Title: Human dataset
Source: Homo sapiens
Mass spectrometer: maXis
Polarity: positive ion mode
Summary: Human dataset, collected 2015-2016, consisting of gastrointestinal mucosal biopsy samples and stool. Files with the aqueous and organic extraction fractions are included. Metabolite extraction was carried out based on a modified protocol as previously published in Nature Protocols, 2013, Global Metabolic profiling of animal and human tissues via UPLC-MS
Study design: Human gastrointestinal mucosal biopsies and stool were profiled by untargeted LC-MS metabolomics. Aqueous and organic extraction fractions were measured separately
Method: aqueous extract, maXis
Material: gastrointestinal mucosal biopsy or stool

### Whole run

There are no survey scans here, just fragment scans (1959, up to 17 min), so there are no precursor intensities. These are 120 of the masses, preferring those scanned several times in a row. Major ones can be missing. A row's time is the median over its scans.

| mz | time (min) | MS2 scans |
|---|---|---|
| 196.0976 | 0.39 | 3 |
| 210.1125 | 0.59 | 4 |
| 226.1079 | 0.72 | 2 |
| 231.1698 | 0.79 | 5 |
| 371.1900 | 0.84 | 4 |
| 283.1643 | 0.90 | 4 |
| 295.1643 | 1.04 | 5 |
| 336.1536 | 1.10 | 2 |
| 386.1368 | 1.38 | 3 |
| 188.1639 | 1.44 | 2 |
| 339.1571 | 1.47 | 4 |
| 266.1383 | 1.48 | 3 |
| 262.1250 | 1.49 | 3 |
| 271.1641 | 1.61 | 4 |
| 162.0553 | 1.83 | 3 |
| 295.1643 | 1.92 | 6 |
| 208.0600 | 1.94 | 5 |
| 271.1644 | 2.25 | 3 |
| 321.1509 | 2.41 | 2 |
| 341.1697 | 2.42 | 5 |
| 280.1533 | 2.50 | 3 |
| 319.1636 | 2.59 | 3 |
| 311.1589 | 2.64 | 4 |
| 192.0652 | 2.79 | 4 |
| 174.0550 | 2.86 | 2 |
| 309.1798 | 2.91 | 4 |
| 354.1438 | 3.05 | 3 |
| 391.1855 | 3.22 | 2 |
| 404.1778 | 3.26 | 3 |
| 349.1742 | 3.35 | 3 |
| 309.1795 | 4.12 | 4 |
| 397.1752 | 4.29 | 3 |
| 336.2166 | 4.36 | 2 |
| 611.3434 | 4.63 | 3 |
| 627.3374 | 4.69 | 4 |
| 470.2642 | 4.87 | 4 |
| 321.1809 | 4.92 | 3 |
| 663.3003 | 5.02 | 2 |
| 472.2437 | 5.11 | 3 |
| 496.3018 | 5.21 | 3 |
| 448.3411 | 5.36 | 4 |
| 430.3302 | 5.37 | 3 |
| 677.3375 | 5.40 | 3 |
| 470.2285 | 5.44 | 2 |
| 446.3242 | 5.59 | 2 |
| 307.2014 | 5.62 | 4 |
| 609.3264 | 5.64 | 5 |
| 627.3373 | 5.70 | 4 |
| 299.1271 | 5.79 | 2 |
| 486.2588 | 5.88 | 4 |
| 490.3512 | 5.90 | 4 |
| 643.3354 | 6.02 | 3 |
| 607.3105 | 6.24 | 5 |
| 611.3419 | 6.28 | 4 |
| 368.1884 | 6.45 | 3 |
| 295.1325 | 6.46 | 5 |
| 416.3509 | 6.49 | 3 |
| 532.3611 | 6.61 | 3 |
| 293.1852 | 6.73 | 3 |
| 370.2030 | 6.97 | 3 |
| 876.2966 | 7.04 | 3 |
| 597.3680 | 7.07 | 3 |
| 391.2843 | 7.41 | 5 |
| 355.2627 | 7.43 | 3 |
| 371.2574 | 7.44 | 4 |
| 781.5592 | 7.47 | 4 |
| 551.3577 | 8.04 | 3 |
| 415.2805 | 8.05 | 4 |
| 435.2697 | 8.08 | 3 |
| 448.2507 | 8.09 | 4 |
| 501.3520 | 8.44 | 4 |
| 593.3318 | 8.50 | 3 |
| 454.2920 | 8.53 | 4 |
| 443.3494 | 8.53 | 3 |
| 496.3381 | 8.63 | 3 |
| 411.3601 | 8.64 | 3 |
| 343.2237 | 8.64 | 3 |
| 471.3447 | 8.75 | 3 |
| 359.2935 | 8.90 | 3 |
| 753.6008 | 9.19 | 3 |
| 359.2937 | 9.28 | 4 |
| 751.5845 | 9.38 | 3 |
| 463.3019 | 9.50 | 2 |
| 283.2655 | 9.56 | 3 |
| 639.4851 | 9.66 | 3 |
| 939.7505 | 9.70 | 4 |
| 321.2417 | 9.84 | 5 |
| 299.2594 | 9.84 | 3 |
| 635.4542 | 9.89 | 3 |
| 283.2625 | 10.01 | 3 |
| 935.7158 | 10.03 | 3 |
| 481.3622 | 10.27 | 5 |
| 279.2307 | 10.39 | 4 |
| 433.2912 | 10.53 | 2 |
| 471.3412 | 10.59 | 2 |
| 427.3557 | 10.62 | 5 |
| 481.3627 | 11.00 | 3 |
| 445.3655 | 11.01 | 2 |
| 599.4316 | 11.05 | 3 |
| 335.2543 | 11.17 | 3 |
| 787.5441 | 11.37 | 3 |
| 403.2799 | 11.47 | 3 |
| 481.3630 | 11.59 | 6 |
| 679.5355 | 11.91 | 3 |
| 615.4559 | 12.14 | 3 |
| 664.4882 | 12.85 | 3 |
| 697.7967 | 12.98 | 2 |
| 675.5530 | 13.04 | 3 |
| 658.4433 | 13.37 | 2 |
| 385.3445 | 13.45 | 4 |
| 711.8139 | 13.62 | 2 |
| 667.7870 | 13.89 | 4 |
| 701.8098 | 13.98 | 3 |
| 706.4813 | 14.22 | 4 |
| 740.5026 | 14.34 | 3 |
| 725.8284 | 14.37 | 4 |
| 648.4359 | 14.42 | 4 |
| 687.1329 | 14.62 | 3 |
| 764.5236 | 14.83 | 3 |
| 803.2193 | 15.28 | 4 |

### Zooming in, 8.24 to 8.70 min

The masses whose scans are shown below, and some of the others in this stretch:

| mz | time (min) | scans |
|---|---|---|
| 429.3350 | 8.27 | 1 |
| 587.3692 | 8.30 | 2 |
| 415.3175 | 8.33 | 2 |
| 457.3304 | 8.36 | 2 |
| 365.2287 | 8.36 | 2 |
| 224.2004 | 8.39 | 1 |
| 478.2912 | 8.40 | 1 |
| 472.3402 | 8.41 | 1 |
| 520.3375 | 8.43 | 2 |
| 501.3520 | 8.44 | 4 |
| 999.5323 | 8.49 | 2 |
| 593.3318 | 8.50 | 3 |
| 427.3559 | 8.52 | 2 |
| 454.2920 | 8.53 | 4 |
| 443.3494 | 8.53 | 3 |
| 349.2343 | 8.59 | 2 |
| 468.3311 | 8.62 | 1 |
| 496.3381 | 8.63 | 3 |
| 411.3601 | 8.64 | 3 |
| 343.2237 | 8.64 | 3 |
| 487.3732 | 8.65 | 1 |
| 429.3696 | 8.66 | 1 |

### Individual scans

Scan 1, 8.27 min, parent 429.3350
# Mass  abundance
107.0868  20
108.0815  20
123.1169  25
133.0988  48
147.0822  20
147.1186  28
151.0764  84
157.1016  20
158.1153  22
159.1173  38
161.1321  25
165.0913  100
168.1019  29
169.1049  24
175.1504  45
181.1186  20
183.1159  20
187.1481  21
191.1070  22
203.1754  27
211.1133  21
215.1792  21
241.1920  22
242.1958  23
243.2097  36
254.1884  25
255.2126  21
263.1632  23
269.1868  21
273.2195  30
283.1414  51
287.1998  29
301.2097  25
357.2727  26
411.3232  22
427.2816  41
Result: Ion formula C28H45O3+; adduct and structure open.

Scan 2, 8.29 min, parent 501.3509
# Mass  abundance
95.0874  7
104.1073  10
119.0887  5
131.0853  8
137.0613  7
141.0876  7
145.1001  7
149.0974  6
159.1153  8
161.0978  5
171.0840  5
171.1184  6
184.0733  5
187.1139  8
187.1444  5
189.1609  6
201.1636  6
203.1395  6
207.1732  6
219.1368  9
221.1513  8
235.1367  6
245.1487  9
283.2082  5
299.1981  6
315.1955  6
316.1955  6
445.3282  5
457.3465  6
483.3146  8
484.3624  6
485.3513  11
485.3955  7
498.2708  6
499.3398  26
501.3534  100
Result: Fragments with one fitting formula: 145.1001 C11H13+, 131.0853 C10H11+, 104.1073 C5H14NO+. Possible markers: 104.1073 (choline).

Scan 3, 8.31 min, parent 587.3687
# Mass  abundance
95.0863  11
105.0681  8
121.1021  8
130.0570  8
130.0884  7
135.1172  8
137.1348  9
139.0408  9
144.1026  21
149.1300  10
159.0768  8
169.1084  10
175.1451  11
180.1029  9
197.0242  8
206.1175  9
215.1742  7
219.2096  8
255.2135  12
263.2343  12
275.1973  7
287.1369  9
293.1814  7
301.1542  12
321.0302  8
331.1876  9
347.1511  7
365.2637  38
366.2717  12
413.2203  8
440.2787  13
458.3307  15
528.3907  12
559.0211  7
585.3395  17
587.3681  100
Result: Fragments with one fitting formula: 144.1026 C7H14NO2+, 135.1172 C10H15+, 95.0863 C7H11+.

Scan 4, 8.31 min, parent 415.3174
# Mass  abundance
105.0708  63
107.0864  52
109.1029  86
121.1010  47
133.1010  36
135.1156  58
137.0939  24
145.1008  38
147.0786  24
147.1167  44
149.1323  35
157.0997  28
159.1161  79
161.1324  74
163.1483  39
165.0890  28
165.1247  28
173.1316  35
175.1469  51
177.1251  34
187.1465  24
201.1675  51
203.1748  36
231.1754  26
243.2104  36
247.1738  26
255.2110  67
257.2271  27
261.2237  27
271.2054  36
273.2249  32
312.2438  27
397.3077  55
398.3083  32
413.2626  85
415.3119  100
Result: Neutral losses: H2O to 397.3077. Fragments with one fitting formula: 173.1316 C13H17+, 163.1483 C12H19+, 161.1324 C12H17+, 159.1161 C12H15+, 149.1323 C11H17+, 147.1167 C11H15+, 145.1008 C11H13+, 133.1010 C10H13+, 121.1010 C9H13+.

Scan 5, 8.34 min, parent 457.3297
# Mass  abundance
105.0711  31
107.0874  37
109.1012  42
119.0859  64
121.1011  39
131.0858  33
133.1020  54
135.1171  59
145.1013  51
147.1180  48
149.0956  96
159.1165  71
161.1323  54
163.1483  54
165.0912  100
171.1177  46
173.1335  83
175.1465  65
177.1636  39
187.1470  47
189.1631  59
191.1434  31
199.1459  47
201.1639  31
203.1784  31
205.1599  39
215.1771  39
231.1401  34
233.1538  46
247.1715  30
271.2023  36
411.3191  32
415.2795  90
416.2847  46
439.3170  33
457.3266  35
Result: Ion formula C29H45O4+; adduct and structure open. Estimated probability 0.99.
Fragment ions: 457.3266 C29H45O4+ precursor; 233.1538 C15H21O2+; 203.1784 C15H23+; 201.1639 C15H21+; 191.1434 C13H19O+; 189.1631 C14H21+; 187.1470 C14H19+; 177.1636 C13H21+; 165.0912 C10H13O2+; 163.1483 C12H19+; 161.1323 C12H17+; 159.1165 C12H15+; 149.0956 C10H13O+; 145.1013 C11H13+; 135.1171 C10H15+; 133.1020 C10H13+; 131.0858 C10H11+; 121.1011 C9H13+; 119.0859 C9H11+; 109.1012 C8H13+

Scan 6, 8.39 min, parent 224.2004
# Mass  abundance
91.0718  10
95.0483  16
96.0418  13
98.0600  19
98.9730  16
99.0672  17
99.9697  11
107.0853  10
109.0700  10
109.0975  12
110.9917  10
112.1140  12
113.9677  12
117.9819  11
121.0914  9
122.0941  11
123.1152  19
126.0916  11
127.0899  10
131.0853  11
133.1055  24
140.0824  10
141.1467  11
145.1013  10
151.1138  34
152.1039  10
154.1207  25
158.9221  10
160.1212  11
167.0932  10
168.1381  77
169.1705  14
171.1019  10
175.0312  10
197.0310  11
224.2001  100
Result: A weak lead: FA 10:2 amide of isobutylamine, C14H25NO, [M+H]+. Much of the strong signal is not assigned to this ion.

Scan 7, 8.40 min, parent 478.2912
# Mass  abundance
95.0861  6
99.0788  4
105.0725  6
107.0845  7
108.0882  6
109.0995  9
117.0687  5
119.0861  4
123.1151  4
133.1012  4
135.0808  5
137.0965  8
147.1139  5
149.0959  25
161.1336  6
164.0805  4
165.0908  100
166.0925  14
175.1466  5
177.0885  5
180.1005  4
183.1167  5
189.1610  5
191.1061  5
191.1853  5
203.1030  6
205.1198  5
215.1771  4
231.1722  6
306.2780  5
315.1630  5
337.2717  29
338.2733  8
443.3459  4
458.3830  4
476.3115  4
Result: Ion formula probably C23H45NO7P+. Estimated probability 0.58.
Fragment ions: 337.2717 C21H37O3+ loss of C2H8NO4P; 306.2780 C20H36NO+ loss of C3H9O6P; 191.1061 C12H15O2+; 183.1167 C14H15+; 165.0908 C10H13O2+; 149.0959 C10H13O+; 137.0965 C9H13O+; 135.0808 C9H11O+; 133.1012 C10H13+; 107.0845 C8H11+; 95.0861 C7H11+

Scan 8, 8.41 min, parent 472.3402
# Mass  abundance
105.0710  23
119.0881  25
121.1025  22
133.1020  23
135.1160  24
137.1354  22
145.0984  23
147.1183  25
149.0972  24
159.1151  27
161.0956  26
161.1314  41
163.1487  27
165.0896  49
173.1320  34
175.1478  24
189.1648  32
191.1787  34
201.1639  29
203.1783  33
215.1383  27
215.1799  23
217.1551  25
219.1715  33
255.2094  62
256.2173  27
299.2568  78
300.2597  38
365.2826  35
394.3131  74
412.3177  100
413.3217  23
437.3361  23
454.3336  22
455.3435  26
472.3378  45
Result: Ion formula probably C29H46NO4+.

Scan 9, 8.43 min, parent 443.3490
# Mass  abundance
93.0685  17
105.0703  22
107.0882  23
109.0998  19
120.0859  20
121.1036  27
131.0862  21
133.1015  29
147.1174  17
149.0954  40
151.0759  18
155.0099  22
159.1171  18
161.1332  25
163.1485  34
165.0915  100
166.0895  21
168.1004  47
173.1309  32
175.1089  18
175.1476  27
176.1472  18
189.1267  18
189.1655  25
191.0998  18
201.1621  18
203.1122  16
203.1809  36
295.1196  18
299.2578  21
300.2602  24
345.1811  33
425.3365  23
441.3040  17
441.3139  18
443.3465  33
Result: Ion formula probably C29H47O3+.

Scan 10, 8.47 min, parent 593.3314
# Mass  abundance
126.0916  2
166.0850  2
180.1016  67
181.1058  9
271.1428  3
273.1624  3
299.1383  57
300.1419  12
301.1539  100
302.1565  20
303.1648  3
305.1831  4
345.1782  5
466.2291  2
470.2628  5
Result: Likely formula C33H44N4O6 ([M+H]+, ion C33H45N4O6+). Estimated probability 0.99.
Fragment ions: 470.2628 C26H36N3O5+ loss of C7H9NO; 345.1782 C14H25N4O6+; 301.1539 C17H21N2O3+; 299.1383 C17H19N2O3+; 180.1016 C10H14NO2+

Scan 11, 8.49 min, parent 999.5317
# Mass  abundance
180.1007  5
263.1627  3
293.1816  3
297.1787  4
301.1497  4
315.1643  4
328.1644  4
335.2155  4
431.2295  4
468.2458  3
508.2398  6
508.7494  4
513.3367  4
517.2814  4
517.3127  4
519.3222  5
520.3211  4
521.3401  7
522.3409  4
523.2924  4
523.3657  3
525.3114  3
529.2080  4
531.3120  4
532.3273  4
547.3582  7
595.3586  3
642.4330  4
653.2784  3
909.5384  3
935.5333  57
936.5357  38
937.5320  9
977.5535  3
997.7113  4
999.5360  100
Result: Ion formula probably C51H76N8NaO9S+. This scan alone may not settle the call. Estimated probability 0.73.
Fragment ions: 999.5360 C51H76N8NaO9S+ precursor; 937.5320 C50H74N8NaO6S+ loss of CH2O3
Structure candidates for C51H76N8O9S [M+Na]+, most likely first: CCC(C)C1N=C(O)C(Cc2ccccc2)N=C(O)C(CC(C)C)N=C(O)C2CCCN2C(=O)C(Cc2ccccc2)N=C(O)C(C(C)C)N=C(O)C(CC(C)C)N=C(O)C(CC[S+](C)[O-])N=C1O (0.19); Cyclolinopeptide E, CCC(C)C1NC(=O)C(Cc2ccccc2)NC(=O)C(C(C)CC)NC(=O)C2CCCN2C(=O)C(Cc2ccccc2)NC(=O)C(C(C)C)NC(=O)C(C(C)CC)NC(=O)C(CC[S+](C)[O-])NC1=O (0.06); not listed (0.75)

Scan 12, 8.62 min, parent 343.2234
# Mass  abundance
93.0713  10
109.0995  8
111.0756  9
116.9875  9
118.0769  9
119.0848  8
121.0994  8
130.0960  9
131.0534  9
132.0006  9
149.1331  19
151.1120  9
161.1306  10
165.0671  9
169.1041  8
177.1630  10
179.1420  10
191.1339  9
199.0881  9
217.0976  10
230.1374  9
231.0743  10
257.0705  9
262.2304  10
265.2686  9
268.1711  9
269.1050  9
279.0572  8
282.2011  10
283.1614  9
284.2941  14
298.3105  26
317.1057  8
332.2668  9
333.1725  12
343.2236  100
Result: Ion formula probably C20H32NaO3+. This scan alone may not settle the call.

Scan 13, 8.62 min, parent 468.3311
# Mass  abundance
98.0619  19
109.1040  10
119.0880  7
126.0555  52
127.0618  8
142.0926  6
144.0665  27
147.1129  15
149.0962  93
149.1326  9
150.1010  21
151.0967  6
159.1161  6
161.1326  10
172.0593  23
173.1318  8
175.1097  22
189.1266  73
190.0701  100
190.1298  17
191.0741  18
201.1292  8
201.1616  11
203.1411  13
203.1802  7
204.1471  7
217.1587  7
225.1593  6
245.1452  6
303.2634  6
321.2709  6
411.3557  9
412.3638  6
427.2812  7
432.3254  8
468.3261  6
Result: Fragments with one fitting formula: 173.1318 C13H17+, 161.1326 C12H17+, 159.1161 C12H15+, 149.1326 C11H17+, 149.0962 C10H13O+, 126.0555 C6H8NO2+.

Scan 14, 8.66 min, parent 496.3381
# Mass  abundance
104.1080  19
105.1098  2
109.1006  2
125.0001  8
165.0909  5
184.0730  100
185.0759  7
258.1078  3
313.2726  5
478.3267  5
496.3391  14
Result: Fragments are those of a lysophosphatidylcholine. Mass fits LPC 16:0, C24H50NO7P, as [M+H]+.
Fragment ions: 496.3391 C24H51NO7P+ precursor; 478.3267 C24H49NO6P+ loss of H2O; 313.2726 C19H37O3+ loss of C5H14NO4P; 184.0730 C5H15NO4P+; 165.0909 C10H13O2+; 125.0001 C2H6O4P+

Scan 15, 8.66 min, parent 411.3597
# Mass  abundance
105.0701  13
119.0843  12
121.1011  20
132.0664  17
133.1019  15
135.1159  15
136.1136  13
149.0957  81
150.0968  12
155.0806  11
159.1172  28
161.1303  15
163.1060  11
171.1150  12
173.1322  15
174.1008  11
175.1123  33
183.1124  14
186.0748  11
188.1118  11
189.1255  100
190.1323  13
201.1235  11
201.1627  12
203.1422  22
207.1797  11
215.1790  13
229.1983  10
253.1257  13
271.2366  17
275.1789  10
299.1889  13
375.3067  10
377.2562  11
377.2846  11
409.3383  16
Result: Ion formula probably C29H47O+. This scan alone may not settle the call. Much of the strong signal is not assigned to this ion.

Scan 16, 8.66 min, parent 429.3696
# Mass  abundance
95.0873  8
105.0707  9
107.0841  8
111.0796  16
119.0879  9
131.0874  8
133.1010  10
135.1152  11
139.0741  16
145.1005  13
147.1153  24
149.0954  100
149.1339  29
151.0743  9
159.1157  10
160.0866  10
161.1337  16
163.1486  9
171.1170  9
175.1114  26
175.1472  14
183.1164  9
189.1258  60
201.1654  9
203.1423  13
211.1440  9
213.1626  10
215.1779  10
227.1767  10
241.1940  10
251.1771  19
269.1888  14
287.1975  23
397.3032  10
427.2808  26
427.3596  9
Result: Ion formula probably C29H49O2+. This scan alone may not settle the call.

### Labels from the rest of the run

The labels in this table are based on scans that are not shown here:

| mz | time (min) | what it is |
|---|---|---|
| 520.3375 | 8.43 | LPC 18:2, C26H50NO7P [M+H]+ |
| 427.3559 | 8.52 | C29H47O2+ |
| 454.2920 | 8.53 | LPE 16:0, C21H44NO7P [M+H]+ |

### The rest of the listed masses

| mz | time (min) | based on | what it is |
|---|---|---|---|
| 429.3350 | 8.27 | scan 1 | probably C28H45O3+ |
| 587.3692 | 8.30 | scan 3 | unknown |
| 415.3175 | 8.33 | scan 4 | unknown |
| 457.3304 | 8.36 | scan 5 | C29H45O4+ |
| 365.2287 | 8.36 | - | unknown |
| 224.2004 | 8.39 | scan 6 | tentatively FA 10:2 amide of isobutylamine, C14H25NO [M+H]+ (the spectrum may be mixed) |
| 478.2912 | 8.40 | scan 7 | tentatively C23H45NO7P+ |
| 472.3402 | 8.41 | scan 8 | tentatively C29H46NO4+ |
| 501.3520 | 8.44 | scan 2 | unknown |
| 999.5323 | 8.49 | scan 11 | tentatively C51H76N8NaO9S+ |
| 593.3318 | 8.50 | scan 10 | probably C33H44N4O6 [M+H]+ |
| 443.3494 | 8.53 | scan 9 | tentatively C29H47O3+ |
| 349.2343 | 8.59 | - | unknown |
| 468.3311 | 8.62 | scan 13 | unknown |
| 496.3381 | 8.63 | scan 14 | LPC 16:0, C24H50NO7P [M+H]+ |
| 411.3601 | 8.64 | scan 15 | tentatively C29H47O+ (the spectrum may be mixed) |
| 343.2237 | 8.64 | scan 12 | tentatively C20H32NaO3+ |
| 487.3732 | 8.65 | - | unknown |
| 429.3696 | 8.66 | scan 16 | tentatively C29H49O2+ |